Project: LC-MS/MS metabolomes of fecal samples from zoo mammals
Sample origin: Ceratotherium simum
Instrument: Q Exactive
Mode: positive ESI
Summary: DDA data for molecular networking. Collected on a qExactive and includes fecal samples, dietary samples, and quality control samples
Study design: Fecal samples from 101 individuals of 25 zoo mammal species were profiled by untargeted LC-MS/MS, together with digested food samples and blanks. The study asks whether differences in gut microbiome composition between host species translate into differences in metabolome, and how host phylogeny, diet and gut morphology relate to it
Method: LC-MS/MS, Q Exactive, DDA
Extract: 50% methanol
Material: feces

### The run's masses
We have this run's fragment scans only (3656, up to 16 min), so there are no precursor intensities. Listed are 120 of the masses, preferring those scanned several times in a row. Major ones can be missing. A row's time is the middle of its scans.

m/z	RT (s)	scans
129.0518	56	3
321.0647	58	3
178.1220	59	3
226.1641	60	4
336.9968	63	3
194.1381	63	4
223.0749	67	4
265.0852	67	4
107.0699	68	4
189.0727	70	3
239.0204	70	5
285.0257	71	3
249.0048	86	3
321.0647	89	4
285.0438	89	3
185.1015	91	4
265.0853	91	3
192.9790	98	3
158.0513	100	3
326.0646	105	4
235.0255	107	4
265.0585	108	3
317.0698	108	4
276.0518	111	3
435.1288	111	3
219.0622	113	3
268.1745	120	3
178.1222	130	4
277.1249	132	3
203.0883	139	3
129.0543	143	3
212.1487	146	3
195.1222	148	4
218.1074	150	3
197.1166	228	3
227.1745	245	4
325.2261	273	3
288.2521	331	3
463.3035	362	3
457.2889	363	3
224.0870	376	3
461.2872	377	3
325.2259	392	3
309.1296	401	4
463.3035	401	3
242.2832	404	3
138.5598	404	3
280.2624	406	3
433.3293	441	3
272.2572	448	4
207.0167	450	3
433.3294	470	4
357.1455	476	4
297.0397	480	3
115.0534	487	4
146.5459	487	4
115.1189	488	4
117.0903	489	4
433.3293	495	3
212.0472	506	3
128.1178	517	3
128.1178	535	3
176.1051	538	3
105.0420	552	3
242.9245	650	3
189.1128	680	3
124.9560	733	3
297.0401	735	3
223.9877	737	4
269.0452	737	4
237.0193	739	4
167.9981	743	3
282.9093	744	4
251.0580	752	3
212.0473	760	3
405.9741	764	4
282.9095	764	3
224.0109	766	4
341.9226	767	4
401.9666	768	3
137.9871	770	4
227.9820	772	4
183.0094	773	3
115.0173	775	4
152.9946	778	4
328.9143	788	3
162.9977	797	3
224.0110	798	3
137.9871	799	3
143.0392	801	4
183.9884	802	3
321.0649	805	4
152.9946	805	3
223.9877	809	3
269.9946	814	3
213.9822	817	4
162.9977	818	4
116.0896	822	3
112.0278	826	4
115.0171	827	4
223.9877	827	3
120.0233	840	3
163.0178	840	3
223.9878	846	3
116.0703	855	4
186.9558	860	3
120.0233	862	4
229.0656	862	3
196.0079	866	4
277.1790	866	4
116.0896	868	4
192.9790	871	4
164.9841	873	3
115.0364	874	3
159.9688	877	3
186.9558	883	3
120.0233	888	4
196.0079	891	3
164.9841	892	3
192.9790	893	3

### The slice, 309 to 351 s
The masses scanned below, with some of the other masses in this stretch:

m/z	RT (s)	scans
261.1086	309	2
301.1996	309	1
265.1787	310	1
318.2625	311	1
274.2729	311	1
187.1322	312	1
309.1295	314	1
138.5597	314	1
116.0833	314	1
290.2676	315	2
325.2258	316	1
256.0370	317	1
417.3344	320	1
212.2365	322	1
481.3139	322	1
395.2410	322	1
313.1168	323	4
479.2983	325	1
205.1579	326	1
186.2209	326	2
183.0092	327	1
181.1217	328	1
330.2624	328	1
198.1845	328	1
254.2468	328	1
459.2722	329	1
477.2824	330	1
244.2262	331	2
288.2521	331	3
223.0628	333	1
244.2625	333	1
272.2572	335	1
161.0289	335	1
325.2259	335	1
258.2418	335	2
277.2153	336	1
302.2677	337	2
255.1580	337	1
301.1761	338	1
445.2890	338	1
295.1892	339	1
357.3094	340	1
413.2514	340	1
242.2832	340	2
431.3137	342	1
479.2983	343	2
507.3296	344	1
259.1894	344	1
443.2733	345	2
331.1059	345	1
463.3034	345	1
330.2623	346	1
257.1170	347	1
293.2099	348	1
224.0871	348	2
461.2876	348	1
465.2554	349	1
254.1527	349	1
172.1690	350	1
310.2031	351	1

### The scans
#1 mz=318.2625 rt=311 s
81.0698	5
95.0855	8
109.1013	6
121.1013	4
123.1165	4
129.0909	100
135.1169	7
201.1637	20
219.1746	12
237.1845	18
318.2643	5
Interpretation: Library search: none. Ranked ion formulas (unconfirmed): C17H36NO4+, score 0.86. The first would be C17H32O4 as [M+NH4]+. Under C17H36NO4+: fragment formulas: 237.1845 C15H25O2+, 219.1746 C15H23O+, 201.1637 C15H21+, 135.1169 C10H15+, 129.0909 C7H13O2+, 123.1165 C9H15+, 121.1013 C9H13+, 109.1013 C8H13+, 95.0855 C7H11+, 81.0698 C6H9+.

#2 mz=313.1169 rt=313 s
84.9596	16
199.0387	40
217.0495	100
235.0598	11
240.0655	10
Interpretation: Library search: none. Ranked ion formulas (unconfirmed): C17H17N2O4+, score 0.60. The first would be C17H16N2O4 as [M+H]+. Under C17H17N2O4+: fragments: 240.0655 C14H10NO3+, 217.0495 C12H9O4+, 199.0387 C12H7O3+.

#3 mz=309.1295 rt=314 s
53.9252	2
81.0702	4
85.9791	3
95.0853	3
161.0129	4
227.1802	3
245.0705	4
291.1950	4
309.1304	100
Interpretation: Tentative composition C14H22NaO6+. The call may need more than this one scan.

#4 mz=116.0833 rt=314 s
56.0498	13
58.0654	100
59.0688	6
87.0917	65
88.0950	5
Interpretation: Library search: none. No formula scored well. Fragments with one fitting formula: 58.0654 C3H8N+, 56.0498 C3H6N+.

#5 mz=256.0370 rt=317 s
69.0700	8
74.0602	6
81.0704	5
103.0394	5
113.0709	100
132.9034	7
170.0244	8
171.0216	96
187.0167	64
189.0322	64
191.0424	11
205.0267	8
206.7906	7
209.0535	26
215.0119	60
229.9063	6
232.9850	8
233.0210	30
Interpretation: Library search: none. No formula scored well. Fragments with one fitting formula: 113.0709 C5H9N2O+, 81.0704 C6H9+, 74.0602 C3H8NO+, 69.0700 C5H9+.

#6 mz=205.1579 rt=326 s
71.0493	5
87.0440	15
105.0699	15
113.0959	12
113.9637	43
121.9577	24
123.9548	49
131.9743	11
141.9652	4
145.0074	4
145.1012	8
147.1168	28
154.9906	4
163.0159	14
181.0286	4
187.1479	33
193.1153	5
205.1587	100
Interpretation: Composition C14H21O+; not identified further.

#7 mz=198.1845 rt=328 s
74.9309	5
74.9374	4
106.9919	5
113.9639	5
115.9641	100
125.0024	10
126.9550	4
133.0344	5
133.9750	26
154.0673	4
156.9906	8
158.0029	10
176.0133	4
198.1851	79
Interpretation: Tentative composition C12H24NO+. This scan alone may not settle the call. Some main peaks are unassigned, so the spectrum may be mixed.

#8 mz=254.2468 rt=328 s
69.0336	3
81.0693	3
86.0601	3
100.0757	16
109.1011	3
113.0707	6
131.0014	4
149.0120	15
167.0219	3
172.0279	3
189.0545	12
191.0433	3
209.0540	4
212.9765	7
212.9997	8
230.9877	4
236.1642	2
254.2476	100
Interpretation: Composition C16H32NO+; not identified further. This scan alone may not settle the call.

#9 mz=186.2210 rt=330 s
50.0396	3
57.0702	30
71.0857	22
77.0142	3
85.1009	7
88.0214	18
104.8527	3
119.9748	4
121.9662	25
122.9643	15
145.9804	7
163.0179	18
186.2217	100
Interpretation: Composition C12H28N+; not identified further.

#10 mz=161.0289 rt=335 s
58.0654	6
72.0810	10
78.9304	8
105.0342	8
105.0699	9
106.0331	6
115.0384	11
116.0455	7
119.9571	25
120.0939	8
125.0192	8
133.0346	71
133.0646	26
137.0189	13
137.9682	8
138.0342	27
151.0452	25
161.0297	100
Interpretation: Probably not a sample metabolite as such: magnesium adduct ion, MgC4H9O5+. Confidence 0.55.

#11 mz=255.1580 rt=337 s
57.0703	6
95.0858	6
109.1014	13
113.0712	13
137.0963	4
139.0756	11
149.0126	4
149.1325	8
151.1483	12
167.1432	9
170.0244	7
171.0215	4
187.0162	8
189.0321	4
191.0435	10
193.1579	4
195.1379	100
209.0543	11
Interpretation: C14H23O4+; most likely C14H22O4 as [M+H]+. No structure assigned. Confidence 0.87.
Peak assignments:
57.0703 = C4H9+
95.0858 = C7H11+
109.1014 = C8H13+
139.0756 = C8H11O2+
149.1325 = C11H17+
151.1483 = C11H19+
167.1432 = C11H19O+ loss of C3H4O3
195.1379 = C12H19O2+ loss of C2H4O2

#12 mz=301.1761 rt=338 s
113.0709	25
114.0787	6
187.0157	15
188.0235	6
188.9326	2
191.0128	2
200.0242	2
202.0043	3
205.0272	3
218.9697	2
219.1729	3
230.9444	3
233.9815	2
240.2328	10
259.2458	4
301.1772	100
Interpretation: Tentative composition C17H26NaO3+. Another ion of the same compound would help confirm this.

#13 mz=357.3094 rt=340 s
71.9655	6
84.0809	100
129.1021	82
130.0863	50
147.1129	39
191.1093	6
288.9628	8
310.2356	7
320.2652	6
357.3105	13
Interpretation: C20H41N2O3+; most likely C20H40N2O3 as [M+H]+. No structure assigned. Confidence 0.96. Class: Carboxylic acids and derivatives.
Peak assignments:
84.0809 = C5H10N+
129.1021 = C6H13N2O+
130.0863 = C6H12NO2+
147.1129 = C6H15N2O2+
357.3105 = C20H41N2O3+ (precursor)
Possible structures for C20H40N2O3 [M+H]+ (probability):
0.13 N6-myristoyl lysine, CCCCCCCCCCCCCC(=O)NCCCCC(N)C(=O)O
0.13 Lys-C14:0, CCCCCCCCCCCCCC(=O)NC(CCCCN)C(=O)O
0.74 something else

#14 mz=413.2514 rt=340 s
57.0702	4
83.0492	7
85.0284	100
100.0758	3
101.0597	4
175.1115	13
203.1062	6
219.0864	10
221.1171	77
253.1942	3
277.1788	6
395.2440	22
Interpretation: Tentative composition C22H37O7+. Confidence 0.80.
Peak assignments:
83.0492 = C5H7O+
85.0284 = C4H5O2+
175.1115 = C12H15O+
203.1062 = C13H15O2+
219.0864 = C9H15O6+
221.1171 = C13H17O3+
277.1788 = C17H25O3+

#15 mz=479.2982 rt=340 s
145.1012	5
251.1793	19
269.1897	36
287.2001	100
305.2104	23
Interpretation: C27H43O7+; most likely C27H42O7 as [M+H]+. No structure assigned. Confidence 0.95. Class: Steroids and steroid derivatives.
Peak assignments:
145.1012 = C11H13+
251.1793 = C19H23+
269.1897 = C19H25O+
287.2001 = C19H27O2+
305.2104 = C19H29O3+

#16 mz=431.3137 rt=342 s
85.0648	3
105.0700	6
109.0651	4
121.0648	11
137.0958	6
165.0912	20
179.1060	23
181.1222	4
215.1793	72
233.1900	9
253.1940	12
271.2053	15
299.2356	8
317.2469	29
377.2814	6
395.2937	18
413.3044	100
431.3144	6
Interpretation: Composition C27H43O4+; not identified further. Confidence 1.00.
Peak assignments:
105.0700 = C8H9+
121.0648 = C8H9O+
137.0958 = C9H13O+
165.0912 = C10H13O2+
179.1060 = C11H15O2+
215.1793 = C16H23+
233.1900 = C16H25O+
271.2053 = C19H27O+
317.2469 = C21H33O2+
395.2937 = C27H39O2+ loss of 2 H2O
413.3044 = C27H41O3+ loss of H2O
431.3144 = C27H43O4+ (precursor)

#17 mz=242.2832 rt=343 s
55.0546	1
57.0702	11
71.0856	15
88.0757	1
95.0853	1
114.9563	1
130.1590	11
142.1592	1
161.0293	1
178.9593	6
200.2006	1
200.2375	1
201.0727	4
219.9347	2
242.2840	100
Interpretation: Composition C16H36N+; not identified further. Confidence 1.00.
Peak assignments:
57.0702 = C4H9+
71.0856 = C5H11+
130.1590 = C8H20N+
200.2375 = C13H30N+ loss of C3H6
242.2840 = C16H36N+ (precursor)

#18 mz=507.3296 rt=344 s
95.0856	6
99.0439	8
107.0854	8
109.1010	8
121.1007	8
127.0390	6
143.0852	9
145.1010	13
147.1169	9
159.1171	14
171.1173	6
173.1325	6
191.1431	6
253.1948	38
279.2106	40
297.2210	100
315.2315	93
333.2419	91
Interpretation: Tentative composition C29H47O7+. Confidence 0.81.
Peak assignments:
95.0856 = C7H11+
99.0439 = C5H7O2+
107.0854 = C8H11+
109.1010 = C8H13+
121.1007 = C9H13+
127.0390 = C6H7O3+
143.0852 = C11H11+
145.1010 = C11H13+
147.1169 = C11H15+
159.1171 = C12H15+
171.1173 = C13H15+
173.1325 = C13H17+
191.1431 = C13H19O+
253.1948 = C19H25+
297.2210 = C21H29O+
315.2315 = C21H31O2+
333.2419 = C21H33O3+

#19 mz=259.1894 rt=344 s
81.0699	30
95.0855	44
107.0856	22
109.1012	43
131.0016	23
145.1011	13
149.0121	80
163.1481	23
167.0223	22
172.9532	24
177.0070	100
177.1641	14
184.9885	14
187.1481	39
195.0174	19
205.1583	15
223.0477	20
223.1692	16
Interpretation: C14H27O4+; most likely C14H26O4 as [M+H]+. No structure assigned. Some main peaks are unassigned, so the spectrum may be mixed.

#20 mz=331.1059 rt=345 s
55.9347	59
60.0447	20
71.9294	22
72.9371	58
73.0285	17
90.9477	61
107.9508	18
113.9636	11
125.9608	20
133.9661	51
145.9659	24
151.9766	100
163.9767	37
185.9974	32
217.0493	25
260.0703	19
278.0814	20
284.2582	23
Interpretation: Probably not a sample metabolite as such: iron adduct ion, FeC13H25NO5+. Confidence 0.77.

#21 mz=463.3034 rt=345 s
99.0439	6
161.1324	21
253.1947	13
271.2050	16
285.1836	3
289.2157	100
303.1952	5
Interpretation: Composition C27H43O6+; not identified further. Confidence 0.97.
Peak assignments:
99.0439 = C5H7O2+
161.1324 = C12H17+
253.1947 = C19H25+
271.2050 = C19H27O+
289.2157 = C19H29O2+
303.1952 = C19H27O3+

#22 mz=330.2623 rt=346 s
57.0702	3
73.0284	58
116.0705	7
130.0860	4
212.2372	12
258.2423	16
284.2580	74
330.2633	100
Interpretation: Composition C18H36NO4+; not identified further. Confidence 0.96. Class: Carboxylic acids and derivatives.
Peak assignments:
73.0284 = C3H5O2+
116.0705 = C5H10NO2+
130.0860 = C6H12NO2+
212.2372 = C14H30N+
258.2423 = C15H32NO2+ loss of C3H4O2
284.2580 = C17H34NO2+ loss of CH2O2
330.2633 = C18H36NO4+ (precursor)

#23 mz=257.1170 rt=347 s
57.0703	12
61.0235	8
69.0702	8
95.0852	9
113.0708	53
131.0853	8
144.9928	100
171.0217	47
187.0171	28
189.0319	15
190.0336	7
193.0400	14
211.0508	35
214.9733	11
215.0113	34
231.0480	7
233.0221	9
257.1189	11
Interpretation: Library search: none. No formula scored well. Fragments with one fitting formula: 131.0853 C10H11+, 113.0708 C5H9N2O+, 95.0852 C7H11+, 69.0702 C5H9+, 57.0703 C4H9+.

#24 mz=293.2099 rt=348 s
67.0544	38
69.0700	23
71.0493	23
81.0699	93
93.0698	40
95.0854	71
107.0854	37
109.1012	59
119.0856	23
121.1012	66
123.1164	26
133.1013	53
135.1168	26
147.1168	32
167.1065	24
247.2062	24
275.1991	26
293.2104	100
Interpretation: Composition C18H29O3+; not identified further. Confidence 1.00. Class: Fatty Acyls.
Peak assignments:
67.0544 = C5H7+
69.0700 = C5H9+
71.0493 = C4H7O+
81.0699 = C6H9+
93.0698 = C7H9+
95.0854 = C7H11+
107.0854 = C8H11+
109.1012 = C8H13+
119.0856 = C9H11+
121.1012 = C9H13+
123.1164 = C9H15+
133.1013 = C10H13+
135.1168 = C10H15+
147.1168 = C11H15+
167.1065 = C10H15O2+
247.2062 = C17H27O+ loss of CH2O2
293.2104 = C18H29O3+ (precursor)

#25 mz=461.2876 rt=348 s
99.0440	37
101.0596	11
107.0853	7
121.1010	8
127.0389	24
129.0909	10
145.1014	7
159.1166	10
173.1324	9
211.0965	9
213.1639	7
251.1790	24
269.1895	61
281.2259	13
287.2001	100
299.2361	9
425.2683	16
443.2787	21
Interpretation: Composition C27H41O6+; not identified further. Confidence 1.00.
Peak assignments:
99.0440 = C5H7O2+
101.0596 = C5H9O2+
107.0853 = C8H11+
121.1010 = C9H13+
127.0389 = C6H7O3+
129.0909 = C7H13O2+
145.1014 = C11H13+
159.1166 = C12H15+
173.1324 = C13H17+
211.0965 = C11H15O4+
213.1639 = C16H21+
251.1790 = C19H23+
269.1895 = C19H25O+
281.2259 = C21H29+
287.2001 = C19H27O2+
299.2361 = C21H31O+
425.2683 = C27H37O4+ loss of 2 H2O
443.2787 = C27H39O5+ loss of H2O

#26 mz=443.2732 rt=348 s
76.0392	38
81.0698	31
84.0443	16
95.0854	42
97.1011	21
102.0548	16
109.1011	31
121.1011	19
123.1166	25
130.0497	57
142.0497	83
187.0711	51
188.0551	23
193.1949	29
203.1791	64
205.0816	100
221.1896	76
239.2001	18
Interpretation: C22H39N2O7+; most likely C22H38N2O7 as [M+H]+. No structure assigned. Confidence 0.90. Class: Carboxylic acids and derivatives.
Peak assignments:
76.0392 = C2H6NO2+
81.0698 = C6H9+
84.0443 = C4H6NO+
95.0854 = C7H11+
97.1011 = C7H13+
102.0548 = C4H8NO2+
109.1011 = C8H13+
121.1011 = C9H13+
123.1166 = C9H15+
130.0497 = C5H8NO3+
142.0497 = C6H8NO3+
187.0711 = C7H11N2O4+
188.0551 = C7H10NO5+
193.1949 = C14H25+
203.1791 = C15H23+
205.0816 = C7H13N2O5+
221.1896 = C15H25O+
239.2001 = C15H27O2+

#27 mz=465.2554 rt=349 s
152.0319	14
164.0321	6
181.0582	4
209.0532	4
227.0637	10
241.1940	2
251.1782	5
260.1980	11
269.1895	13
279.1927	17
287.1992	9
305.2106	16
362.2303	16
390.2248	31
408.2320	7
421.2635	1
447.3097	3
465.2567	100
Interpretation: Elutes with scan 26, and the two masses fit one molecule, C22H38N2O7, as [M+H]+ there and [M+Na]+ here. So this ion is probably C22H38N2NaO7+.
Peak assignments:
152.0319 = C5H7NNaO3+
164.0321 = C6H7NNaO3+
181.0582 = C6H10N2NaO3+
209.0532 = C7H10N2NaO4+
227.0637 = C7H12N2NaO5+
260.1980 = C15H27NNaO+
269.1895 = C19H25O+
279.1927 = C15H28NaO3+
305.2106 = C19H29O3+
362.2303 = C19H33NNaO4+
390.2248 = C20H33NNaO5+ loss of C2H5NO2
465.2567 = C22H38N2NaO7+ (precursor)

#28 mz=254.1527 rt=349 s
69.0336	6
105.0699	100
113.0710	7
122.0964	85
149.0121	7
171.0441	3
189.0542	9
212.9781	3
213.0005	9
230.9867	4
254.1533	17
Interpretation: C17H20NO+; most likely C17H19NO as [M+H]+. No structure assigned. This scan alone may not settle the call. Confidence 0.90.
Peak assignments:
69.0336 = C4H5O+
105.0699 = C8H9+
122.0964 = C8H12N+
254.1533 = C17H20NO+ (precursor)

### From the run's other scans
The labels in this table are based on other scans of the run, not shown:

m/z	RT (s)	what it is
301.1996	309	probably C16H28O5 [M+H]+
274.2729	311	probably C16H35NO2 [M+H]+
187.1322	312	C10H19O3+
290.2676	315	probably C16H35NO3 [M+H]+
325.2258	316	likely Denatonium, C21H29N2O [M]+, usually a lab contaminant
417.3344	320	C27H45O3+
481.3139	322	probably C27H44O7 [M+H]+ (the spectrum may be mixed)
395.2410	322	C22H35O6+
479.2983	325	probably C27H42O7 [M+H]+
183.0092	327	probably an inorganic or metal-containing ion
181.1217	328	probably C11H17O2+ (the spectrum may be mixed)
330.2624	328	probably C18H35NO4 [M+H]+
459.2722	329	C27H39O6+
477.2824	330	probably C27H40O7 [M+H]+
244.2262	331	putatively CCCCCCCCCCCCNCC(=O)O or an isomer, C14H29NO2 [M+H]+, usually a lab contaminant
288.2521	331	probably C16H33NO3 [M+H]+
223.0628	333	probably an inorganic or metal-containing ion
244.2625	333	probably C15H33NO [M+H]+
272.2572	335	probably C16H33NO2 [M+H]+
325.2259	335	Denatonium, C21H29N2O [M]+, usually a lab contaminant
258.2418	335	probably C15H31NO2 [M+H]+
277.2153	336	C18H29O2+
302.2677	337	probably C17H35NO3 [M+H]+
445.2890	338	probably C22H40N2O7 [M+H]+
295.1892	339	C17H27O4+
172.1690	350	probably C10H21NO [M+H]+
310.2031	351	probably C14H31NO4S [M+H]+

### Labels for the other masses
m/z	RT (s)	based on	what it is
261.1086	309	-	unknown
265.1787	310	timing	probably [M+H-2H2O]+ of the molecule that gives 301.1996 (C16H28O5)
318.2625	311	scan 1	unknown
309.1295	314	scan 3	tentatively C14H22NaO6+
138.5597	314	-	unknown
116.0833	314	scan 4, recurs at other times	unknown (perhaps background, or a peak's tail)
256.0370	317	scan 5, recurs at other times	unknown (perhaps background, or a peak's tail)
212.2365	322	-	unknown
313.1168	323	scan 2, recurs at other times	unknown (perhaps background, or a peak's tail)
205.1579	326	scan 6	probably C14H21O+
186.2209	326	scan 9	probably C12H28N+
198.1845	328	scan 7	tentatively C12H24NO+ (the spectrum may be mixed)
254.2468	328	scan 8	probably C16H32NO+
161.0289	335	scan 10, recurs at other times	probably a magnesium adduct ion (perhaps background, or a peak's tail)
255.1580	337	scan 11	probably C14H22O4 [M+H]+
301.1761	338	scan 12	tentatively C17H26NaO3+
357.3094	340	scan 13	probably C20H40N2O3 [M+H]+
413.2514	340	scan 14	tentatively C22H37O7+
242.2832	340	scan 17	C16H36N+
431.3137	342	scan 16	C27H43O4+
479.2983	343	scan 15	probably C27H42O7 [M+H]+
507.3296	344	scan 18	tentatively C29H47O7+
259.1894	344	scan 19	probably C14H26O4 [M+H]+ (the spectrum may be mixed)
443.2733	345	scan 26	probably C22H38N2O7 [M+H]+
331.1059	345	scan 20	probably an iron adduct ion
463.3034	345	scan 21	C27H43O6+
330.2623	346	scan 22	C18H36NO4+
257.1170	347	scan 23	unknown
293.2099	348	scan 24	C18H29O3+
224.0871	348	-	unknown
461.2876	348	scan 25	C27H41O6+
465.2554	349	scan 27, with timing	probably [M+Na]+ of the molecule that gives 443.2733 (C22H38N2O7)
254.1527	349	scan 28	probably C17H19NO [M+H]+

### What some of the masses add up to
- At 309 s, 2 masses probably come from one molecule, C16H28O5: 301.1996 [M+H]+ and 265.1787 [M+H-2H2O]+.
- At 345 s, 2 masses probably come from one molecule, C22H38N2O7: 443.2733 [M+H]+ and 465.2554 [M+Na]+.